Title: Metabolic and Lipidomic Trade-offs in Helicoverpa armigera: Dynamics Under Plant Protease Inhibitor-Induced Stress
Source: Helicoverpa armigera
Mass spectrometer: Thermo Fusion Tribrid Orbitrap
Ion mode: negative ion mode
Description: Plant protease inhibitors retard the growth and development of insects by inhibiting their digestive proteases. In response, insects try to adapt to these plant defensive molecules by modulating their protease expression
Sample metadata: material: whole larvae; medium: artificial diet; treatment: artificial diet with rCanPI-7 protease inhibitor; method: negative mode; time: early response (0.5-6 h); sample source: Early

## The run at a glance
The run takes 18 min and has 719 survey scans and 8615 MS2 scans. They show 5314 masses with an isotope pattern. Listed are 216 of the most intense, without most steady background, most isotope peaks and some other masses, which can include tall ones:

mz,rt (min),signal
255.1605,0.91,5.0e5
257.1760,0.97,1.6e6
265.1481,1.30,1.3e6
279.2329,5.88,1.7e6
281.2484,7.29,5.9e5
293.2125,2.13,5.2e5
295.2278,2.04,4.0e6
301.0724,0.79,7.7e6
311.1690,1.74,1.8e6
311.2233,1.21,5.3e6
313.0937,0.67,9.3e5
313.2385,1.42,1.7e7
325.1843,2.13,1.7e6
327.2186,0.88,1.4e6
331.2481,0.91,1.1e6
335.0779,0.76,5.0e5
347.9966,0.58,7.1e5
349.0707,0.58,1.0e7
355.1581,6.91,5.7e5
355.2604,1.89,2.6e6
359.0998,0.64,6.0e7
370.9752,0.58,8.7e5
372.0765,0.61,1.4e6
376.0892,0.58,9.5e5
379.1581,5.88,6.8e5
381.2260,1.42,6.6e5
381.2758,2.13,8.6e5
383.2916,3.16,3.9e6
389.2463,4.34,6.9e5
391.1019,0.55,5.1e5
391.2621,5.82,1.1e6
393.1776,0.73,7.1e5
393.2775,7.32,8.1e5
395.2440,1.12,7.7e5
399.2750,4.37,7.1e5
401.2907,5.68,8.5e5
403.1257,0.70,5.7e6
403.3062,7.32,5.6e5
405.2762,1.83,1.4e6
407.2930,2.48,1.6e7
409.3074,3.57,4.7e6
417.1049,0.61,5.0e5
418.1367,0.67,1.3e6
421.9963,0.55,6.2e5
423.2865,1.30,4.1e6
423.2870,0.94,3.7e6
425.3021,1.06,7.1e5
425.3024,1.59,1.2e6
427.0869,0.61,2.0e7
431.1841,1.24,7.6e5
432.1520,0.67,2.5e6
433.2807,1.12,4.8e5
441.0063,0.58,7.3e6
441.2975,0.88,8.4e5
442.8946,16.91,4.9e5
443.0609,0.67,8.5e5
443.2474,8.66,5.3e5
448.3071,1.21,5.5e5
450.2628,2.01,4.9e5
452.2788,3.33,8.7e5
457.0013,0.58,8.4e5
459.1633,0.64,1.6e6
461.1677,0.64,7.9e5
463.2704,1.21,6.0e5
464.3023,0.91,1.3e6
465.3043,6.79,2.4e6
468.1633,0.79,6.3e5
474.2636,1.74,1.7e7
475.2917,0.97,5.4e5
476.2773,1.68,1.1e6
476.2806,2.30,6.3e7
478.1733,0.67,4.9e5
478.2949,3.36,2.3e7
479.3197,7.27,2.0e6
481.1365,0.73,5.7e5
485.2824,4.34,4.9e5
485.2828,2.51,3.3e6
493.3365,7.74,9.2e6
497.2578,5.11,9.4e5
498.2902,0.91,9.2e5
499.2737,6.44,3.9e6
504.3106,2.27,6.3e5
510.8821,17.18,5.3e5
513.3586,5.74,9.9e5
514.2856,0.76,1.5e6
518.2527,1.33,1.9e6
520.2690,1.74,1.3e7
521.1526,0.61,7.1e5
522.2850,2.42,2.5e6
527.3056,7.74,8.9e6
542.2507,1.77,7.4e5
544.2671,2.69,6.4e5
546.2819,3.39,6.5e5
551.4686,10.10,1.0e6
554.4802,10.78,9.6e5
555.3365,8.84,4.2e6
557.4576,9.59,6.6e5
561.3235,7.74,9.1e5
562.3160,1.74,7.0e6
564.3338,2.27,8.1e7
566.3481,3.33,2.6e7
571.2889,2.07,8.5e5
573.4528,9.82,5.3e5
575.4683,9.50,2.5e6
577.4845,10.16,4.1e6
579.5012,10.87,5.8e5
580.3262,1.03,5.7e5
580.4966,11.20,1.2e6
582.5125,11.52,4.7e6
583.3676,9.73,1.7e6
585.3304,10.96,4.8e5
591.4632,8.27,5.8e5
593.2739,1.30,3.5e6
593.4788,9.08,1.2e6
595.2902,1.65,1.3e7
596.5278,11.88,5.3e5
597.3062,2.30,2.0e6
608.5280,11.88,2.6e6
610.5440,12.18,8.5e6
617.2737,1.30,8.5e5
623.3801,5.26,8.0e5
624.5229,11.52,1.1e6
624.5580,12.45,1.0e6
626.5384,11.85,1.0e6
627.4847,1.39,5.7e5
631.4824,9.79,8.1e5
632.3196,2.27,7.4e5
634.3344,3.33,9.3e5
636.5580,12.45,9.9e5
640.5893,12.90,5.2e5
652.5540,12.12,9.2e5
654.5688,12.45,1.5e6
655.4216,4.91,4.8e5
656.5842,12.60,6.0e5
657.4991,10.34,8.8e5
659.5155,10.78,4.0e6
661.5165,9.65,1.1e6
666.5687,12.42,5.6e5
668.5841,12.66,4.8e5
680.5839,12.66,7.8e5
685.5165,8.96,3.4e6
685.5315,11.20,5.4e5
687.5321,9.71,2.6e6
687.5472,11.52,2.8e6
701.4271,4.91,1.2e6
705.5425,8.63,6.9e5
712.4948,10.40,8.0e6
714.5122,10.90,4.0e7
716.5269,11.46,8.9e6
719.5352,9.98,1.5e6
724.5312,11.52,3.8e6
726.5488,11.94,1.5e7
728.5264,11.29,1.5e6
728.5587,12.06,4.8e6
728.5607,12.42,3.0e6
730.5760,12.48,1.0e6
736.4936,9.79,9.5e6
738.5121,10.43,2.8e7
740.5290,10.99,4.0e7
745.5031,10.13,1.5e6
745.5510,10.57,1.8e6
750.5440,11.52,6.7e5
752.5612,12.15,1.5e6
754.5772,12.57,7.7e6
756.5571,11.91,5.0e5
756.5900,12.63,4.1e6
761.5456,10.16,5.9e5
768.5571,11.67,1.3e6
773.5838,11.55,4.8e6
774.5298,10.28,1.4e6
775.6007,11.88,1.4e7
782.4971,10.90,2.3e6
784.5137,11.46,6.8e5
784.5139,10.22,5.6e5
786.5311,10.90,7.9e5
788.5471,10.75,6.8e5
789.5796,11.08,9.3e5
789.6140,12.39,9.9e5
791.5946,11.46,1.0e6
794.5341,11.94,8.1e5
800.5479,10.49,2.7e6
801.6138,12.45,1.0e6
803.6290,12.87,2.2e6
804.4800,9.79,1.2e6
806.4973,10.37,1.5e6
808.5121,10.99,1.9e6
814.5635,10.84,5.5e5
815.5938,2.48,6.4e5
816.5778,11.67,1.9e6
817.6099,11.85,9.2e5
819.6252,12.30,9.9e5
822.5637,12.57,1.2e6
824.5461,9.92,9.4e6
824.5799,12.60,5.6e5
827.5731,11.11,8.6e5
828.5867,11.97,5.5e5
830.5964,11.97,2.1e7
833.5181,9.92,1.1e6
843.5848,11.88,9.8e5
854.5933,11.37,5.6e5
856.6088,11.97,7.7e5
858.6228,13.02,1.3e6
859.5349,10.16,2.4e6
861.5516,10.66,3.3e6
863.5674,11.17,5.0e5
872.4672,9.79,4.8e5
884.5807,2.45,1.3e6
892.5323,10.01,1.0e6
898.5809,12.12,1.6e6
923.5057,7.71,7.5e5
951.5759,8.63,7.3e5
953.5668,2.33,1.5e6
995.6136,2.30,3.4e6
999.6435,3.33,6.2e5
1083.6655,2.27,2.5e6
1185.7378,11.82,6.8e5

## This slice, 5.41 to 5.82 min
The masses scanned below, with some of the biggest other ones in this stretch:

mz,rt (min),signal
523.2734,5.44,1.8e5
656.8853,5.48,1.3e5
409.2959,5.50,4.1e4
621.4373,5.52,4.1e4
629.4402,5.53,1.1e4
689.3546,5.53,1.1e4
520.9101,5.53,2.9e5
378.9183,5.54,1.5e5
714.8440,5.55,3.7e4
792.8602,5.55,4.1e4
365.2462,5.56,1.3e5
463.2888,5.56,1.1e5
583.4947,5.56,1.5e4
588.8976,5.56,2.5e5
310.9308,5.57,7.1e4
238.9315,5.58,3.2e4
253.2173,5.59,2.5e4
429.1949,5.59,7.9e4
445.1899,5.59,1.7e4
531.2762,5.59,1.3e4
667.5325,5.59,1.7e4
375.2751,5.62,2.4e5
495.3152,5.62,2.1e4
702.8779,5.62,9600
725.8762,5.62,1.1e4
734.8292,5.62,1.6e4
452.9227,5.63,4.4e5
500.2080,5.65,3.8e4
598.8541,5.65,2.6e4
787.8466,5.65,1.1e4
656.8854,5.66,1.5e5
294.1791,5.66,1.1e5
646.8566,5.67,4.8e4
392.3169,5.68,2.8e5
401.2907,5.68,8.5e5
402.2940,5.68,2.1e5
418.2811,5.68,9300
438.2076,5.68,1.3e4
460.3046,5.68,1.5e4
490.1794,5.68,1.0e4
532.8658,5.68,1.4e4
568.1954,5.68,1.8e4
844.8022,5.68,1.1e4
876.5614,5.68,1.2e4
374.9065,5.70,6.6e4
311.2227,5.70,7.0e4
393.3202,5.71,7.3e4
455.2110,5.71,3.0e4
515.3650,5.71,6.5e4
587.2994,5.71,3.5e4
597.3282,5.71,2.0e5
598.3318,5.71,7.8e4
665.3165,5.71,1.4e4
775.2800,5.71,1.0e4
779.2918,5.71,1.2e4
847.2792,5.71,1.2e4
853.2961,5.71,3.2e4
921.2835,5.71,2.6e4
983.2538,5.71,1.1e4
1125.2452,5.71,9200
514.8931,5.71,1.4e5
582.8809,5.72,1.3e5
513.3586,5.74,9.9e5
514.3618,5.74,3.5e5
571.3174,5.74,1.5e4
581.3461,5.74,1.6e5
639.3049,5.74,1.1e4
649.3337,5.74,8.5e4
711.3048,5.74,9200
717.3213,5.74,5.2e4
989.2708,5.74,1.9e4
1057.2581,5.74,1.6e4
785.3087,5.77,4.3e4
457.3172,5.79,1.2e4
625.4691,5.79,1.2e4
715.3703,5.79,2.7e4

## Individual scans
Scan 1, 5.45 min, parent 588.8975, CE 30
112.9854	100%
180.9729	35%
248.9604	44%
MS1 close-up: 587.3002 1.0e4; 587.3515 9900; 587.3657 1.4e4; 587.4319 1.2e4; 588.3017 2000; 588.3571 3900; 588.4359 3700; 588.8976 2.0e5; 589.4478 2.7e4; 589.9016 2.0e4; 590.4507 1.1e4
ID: Reads as inorganic or metal-containing ion.

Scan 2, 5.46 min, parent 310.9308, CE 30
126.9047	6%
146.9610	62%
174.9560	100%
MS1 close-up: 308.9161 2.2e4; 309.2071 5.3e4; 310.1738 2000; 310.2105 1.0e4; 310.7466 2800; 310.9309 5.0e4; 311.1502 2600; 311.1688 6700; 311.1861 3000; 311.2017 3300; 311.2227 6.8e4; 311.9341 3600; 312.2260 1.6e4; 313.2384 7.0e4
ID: Reads as inorganic or metal-containing ion. This scan alone may not settle the call. The spectrum may be mixed.

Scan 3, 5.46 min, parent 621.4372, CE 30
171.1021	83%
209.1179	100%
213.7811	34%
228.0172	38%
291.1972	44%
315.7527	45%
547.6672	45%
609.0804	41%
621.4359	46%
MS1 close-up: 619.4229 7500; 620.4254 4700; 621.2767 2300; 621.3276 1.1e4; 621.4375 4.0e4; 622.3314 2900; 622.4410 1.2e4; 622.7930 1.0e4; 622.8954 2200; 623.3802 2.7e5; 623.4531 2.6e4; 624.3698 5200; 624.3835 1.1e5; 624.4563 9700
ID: Best ion formula, uncertain: C36H61O8-.
Assigned peaks:
- 171.1021: C9H15O3-
- 209.1179: C12H17O3-
- 291.1972: C18H27O3-
- 621.4359: C36H61O8- (precursor)

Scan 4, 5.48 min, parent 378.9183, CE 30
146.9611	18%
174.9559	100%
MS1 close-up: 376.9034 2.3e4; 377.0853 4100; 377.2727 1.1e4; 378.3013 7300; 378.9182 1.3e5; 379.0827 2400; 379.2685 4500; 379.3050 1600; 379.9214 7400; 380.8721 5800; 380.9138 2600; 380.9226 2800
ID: Reads as inorganic or metal-containing ion.

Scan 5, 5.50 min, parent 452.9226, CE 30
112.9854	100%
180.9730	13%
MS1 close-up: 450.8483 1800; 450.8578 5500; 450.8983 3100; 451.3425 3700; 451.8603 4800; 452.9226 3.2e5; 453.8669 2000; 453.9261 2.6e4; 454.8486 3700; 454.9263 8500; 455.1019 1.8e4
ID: Probably not a sample metabolite as such: salt cluster ion, C7H7O14Na6-.

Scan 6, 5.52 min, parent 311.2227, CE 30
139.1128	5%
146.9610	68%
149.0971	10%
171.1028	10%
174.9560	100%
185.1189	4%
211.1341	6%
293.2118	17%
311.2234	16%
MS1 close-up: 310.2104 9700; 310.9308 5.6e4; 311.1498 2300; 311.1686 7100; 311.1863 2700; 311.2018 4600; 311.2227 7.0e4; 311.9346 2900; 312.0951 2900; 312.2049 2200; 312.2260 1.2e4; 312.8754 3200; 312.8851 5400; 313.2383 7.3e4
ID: Best ion formula, uncertain: C18H31O4-. Possibly formed in the source. Much of the strong signal is not assigned to this ion. The spectrum may be mixed.

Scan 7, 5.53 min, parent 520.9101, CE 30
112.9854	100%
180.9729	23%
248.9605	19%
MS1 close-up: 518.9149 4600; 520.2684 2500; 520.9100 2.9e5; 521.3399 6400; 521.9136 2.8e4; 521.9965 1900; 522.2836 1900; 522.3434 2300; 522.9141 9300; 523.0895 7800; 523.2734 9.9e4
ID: Reads as inorganic or metal-containing ion.

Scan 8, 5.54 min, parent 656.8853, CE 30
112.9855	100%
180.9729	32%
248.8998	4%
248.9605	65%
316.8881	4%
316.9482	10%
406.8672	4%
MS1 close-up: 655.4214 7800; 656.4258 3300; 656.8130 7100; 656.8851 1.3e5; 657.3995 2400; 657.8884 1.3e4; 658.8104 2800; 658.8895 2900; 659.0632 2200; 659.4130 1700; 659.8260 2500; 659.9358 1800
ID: Reads as inorganic or metal-containing ion.

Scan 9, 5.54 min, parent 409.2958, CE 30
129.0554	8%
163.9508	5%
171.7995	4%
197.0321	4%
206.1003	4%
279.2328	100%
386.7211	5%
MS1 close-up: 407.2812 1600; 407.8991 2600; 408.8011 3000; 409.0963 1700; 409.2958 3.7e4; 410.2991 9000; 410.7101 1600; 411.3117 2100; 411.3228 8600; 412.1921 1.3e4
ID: Composition C24H41O5-; not identified further.
Assigned peaks:
- 129.0554: C6H9O3-
- 279.2328: C18H31O2-

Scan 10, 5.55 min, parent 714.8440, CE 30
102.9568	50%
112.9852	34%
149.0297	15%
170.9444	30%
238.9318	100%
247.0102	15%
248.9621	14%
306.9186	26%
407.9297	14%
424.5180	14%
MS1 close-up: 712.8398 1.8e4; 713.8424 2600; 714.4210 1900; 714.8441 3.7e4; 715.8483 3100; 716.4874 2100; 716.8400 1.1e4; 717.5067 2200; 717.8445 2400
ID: Probably not a sample metabolite as such: salt cluster ion, C10H10O20ClNa10-.

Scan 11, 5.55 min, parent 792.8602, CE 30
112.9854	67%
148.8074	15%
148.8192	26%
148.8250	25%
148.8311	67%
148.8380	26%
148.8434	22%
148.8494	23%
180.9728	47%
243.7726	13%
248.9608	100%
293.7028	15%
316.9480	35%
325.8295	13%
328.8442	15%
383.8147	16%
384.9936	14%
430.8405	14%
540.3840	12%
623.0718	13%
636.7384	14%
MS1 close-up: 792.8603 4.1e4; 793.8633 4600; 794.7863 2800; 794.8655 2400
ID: Probably not a sample metabolite as such: salt cluster ion, C12O12F18Na5-.

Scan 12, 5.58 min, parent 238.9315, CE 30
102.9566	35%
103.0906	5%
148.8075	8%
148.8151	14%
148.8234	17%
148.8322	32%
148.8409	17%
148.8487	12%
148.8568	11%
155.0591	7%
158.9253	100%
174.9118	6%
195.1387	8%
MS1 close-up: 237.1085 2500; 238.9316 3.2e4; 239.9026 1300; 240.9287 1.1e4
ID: Reads as inorganic or metal-containing ion.

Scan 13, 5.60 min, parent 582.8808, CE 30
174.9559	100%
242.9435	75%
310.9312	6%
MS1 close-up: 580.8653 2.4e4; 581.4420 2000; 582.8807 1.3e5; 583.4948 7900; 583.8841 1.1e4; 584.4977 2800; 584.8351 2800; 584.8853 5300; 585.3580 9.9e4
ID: Reads as inorganic or metal-containing ion.

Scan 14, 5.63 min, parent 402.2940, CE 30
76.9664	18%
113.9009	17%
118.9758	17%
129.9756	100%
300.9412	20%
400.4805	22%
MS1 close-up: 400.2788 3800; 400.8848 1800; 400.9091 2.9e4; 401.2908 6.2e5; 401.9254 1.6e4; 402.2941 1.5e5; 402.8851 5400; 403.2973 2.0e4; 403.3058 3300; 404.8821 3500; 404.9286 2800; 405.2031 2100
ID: Best ion formula, uncertain: C22H41O6-. What was isolated is the M+1 isotope of that ion.

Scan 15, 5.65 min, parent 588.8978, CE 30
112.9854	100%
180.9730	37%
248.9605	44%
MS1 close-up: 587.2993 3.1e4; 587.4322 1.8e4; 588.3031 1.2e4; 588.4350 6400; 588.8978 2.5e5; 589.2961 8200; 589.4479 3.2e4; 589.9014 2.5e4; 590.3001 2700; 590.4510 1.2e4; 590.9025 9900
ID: Reads as inorganic or metal-containing ion.

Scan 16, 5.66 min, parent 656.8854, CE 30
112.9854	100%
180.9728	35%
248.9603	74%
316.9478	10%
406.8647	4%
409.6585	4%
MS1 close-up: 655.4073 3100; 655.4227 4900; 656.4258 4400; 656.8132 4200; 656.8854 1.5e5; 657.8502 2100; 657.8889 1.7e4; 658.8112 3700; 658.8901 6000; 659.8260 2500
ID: Reads as inorganic or metal-containing ion.

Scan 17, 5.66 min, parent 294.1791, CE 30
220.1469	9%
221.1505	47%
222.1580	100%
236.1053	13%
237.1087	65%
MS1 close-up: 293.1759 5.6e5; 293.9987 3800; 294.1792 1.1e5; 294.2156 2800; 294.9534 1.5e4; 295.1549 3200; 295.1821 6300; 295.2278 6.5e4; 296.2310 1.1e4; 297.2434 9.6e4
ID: Composition C17H25O4-; not identified further. What was isolated is the M+1 isotope of that ion.

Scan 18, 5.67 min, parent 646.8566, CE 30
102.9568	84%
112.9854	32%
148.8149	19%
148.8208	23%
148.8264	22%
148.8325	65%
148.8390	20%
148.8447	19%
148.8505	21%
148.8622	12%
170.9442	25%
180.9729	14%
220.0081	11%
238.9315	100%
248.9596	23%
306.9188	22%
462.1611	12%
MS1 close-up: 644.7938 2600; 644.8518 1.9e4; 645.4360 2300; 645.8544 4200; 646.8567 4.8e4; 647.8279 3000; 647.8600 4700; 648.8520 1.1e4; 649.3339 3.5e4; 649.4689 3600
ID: Reads as inorganic or metal-containing ion.

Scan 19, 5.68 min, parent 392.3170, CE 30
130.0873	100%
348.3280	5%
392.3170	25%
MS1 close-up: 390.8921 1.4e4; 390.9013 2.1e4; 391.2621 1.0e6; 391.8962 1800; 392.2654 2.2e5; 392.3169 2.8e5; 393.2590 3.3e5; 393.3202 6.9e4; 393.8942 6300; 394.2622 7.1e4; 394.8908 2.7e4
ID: Probably FA 18:2 amide of leucine, C24H43NO3, as [M-H]-.
Assigned peaks:
- 130.0873: C6H12NO2-
- 348.3280: C23H42NO- loss of CO2
- 392.3170: C24H42NO3- (precursor)

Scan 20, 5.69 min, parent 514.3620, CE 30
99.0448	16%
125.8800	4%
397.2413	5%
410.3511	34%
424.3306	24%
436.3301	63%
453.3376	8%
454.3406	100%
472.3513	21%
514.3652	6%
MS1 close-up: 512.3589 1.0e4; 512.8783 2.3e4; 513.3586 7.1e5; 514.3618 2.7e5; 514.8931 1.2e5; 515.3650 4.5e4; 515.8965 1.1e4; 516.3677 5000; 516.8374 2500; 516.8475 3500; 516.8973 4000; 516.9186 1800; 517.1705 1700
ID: Best ion formula, uncertain: C32H49O5-. What was isolated is the M+1 isotope of that ion.

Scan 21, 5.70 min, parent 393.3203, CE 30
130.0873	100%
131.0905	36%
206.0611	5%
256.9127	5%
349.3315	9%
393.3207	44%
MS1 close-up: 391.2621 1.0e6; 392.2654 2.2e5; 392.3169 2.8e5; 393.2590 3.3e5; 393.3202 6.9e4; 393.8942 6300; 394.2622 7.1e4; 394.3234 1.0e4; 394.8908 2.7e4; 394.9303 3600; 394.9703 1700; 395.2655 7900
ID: Probably FA 18:2 amide of leucine, C24H43NO3, as [M-H]-. What was isolated is the M+1 isotope of that ion. The spectrum may be mixed.

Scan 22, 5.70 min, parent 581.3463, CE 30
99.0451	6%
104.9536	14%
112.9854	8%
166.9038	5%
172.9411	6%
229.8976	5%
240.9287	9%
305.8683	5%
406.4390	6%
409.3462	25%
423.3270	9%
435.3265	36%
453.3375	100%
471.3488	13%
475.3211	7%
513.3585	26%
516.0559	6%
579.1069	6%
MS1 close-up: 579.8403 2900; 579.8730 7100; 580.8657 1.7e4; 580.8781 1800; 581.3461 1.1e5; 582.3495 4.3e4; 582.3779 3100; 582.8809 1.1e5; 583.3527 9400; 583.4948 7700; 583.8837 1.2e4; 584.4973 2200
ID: Best ion formula, uncertain: C33H50NaO7-. Another ion of the same compound would help confirm this.
Assigned peaks:
- 99.0451: C5H7O2-
- 112.9854: C2H2NaO4-
- 471.3488: C30H47O4-

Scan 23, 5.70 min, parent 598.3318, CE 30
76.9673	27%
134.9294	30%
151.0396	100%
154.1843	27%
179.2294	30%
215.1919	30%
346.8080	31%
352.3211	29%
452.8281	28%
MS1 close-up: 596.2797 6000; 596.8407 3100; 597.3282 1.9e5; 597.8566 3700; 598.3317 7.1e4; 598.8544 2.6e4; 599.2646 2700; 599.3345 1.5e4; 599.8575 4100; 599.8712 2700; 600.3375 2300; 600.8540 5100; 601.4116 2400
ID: Best ion formula, uncertain: C31H49O11-. What was isolated is the M+1 isotope of that ion.

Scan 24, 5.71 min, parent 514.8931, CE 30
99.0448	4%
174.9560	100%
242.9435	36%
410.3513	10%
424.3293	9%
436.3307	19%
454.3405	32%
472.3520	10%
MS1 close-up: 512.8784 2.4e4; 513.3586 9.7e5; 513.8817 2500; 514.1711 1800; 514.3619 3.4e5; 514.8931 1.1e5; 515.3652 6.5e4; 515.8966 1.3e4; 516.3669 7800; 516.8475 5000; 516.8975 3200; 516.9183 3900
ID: Reads as inorganic or metal-containing ion. The spectrum may be mixed.

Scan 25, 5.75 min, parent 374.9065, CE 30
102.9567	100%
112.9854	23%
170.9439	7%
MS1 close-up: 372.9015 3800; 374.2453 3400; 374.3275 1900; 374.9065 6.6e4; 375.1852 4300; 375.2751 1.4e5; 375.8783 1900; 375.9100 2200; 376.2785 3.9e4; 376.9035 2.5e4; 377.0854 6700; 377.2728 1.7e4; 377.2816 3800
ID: Probably not a sample metabolite as such: salt cluster ion, C5H5O10ClNa5-. The spectrum may be mixed.

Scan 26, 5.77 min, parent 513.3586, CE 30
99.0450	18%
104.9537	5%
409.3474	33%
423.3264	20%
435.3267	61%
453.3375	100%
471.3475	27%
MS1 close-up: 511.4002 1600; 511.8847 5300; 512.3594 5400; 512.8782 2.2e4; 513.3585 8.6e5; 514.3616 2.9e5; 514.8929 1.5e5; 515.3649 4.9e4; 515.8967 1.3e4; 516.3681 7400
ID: Best ion formula, uncertain: C32H49O5-.
Assigned peaks:
- 99.0450: C5H7O2-
- 409.3474: C29H45O-
- 423.3264: C29H43O2- loss of C3H6O3
- 435.3267: C30H43O2- loss of C2H6O3
- 453.3375: C30H45O3- loss of C2H4O2
- 471.3475: C30H47O4- loss of C2H2O

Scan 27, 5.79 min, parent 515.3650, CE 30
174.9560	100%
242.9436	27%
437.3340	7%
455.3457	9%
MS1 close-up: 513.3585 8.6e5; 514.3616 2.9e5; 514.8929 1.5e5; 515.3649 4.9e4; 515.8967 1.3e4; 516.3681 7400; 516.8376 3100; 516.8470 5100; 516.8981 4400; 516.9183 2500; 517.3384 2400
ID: Best ion formula, uncertain: C32H49O5-. What was isolated is the M+2 isotope of that ion. The spectrum may be mixed.

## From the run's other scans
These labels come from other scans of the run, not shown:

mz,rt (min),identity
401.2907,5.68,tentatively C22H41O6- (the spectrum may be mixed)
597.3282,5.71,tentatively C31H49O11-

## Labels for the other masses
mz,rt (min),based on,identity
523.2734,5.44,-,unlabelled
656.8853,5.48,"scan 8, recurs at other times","probably an inorganic or metal-containing ion (perhaps background, or a peak's tail)"
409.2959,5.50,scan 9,C24H41O5-
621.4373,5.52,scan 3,tentatively C36H61O8-
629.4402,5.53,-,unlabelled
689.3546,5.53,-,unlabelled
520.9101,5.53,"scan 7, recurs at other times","probably an inorganic or metal-containing ion (perhaps background, or a peak's tail)"
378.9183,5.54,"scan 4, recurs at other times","probably an inorganic or metal-containing ion (perhaps background, or a peak's tail)"
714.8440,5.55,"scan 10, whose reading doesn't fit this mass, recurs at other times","unlabelled (perhaps background, or a peak's tail)"
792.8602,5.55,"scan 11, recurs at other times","probably a salt cluster ion (perhaps background, or a peak's tail)"
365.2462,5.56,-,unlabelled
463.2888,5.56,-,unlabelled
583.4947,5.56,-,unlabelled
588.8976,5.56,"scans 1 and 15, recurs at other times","probably an inorganic or metal-containing ion (perhaps background, or a peak's tail)"
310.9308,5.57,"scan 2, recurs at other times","probably an inorganic or metal-containing ion (perhaps background, or a peak's tail)"
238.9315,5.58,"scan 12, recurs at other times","probably an inorganic or metal-containing ion (perhaps background, or a peak's tail)"
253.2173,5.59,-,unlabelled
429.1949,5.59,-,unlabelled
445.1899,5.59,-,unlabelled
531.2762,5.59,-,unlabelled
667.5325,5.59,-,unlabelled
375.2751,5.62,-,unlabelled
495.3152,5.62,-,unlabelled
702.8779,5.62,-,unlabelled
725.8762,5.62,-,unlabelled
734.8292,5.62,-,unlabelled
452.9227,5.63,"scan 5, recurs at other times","probably a salt cluster ion (perhaps background, or a peak's tail)"
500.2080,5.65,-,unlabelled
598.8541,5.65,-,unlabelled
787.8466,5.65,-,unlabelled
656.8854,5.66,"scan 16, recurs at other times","probably an inorganic or metal-containing ion (perhaps background, or a peak's tail)"
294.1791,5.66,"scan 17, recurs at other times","perhaps an isotope peak of C17H25O4- (perhaps background, or a peak's tail)"
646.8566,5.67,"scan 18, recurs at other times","probably an inorganic or metal-containing ion (perhaps background, or a peak's tail)"
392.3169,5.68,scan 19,"likely FA 18:2 amide of leucine, C24H43NO3 [M-H]-"
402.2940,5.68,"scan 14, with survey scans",probably an isotope peak of 401.2907
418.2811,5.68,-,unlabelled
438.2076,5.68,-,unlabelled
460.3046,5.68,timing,probably [M-H+HCOONa]- of the molecule that gives 392.3169 (likely FA 18:2 amide of leucine)
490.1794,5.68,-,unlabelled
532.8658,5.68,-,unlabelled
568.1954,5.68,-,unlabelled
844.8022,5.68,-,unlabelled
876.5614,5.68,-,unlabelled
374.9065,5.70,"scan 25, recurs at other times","probably a salt cluster ion (perhaps background, or a peak's tail)"
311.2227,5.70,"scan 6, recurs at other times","tentatively C18H31O4- (the spectrum may be mixed) (perhaps background, or a peak's tail)"
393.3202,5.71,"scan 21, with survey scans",probably an isotope peak of 392.3169
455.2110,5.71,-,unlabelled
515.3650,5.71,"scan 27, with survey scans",probably an isotope peak of 513.3586
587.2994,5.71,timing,probably [M+Cl]- of the molecule that gives 597.3282 (tentatively C30H48O9)
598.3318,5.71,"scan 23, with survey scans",probably an isotope peak of 597.3282
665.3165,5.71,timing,probably [M+HCOO+HCOONa]- of the molecule that gives 597.3282 (tentatively C30H48O9)
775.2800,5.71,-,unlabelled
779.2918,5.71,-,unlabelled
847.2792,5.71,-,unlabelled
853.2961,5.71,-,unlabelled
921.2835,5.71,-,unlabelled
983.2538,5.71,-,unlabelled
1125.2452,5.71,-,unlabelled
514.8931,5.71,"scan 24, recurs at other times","probably an inorganic or metal-containing ion (perhaps background, or a peak's tail)"
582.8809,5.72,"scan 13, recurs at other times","probably an inorganic or metal-containing ion (perhaps background, or a peak's tail)"
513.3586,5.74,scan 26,tentatively C32H49O5-
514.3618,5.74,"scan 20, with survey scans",probably an isotope peak of 513.3586
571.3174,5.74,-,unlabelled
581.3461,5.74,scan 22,tentatively C33H50NaO7-
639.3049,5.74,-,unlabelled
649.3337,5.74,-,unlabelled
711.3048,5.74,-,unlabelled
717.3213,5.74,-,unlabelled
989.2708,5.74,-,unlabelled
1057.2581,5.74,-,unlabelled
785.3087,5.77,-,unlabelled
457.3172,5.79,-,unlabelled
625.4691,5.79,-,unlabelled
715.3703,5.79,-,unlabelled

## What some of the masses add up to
- At 5.68 min, 2 masses probably come from one molecule, likely FA 18:2 amide of leucine (C24H43NO3): 392.3169 [M-H]- and 460.3046 [M-H+HCOONa]-.
- At 5.71 min, 3 masses probably come from one molecule, C30H48O9: 597.3282 [M+HCOO]-, 587.2994 [M+Cl]- and 665.3165 [M+HCOO+HCOONa]-.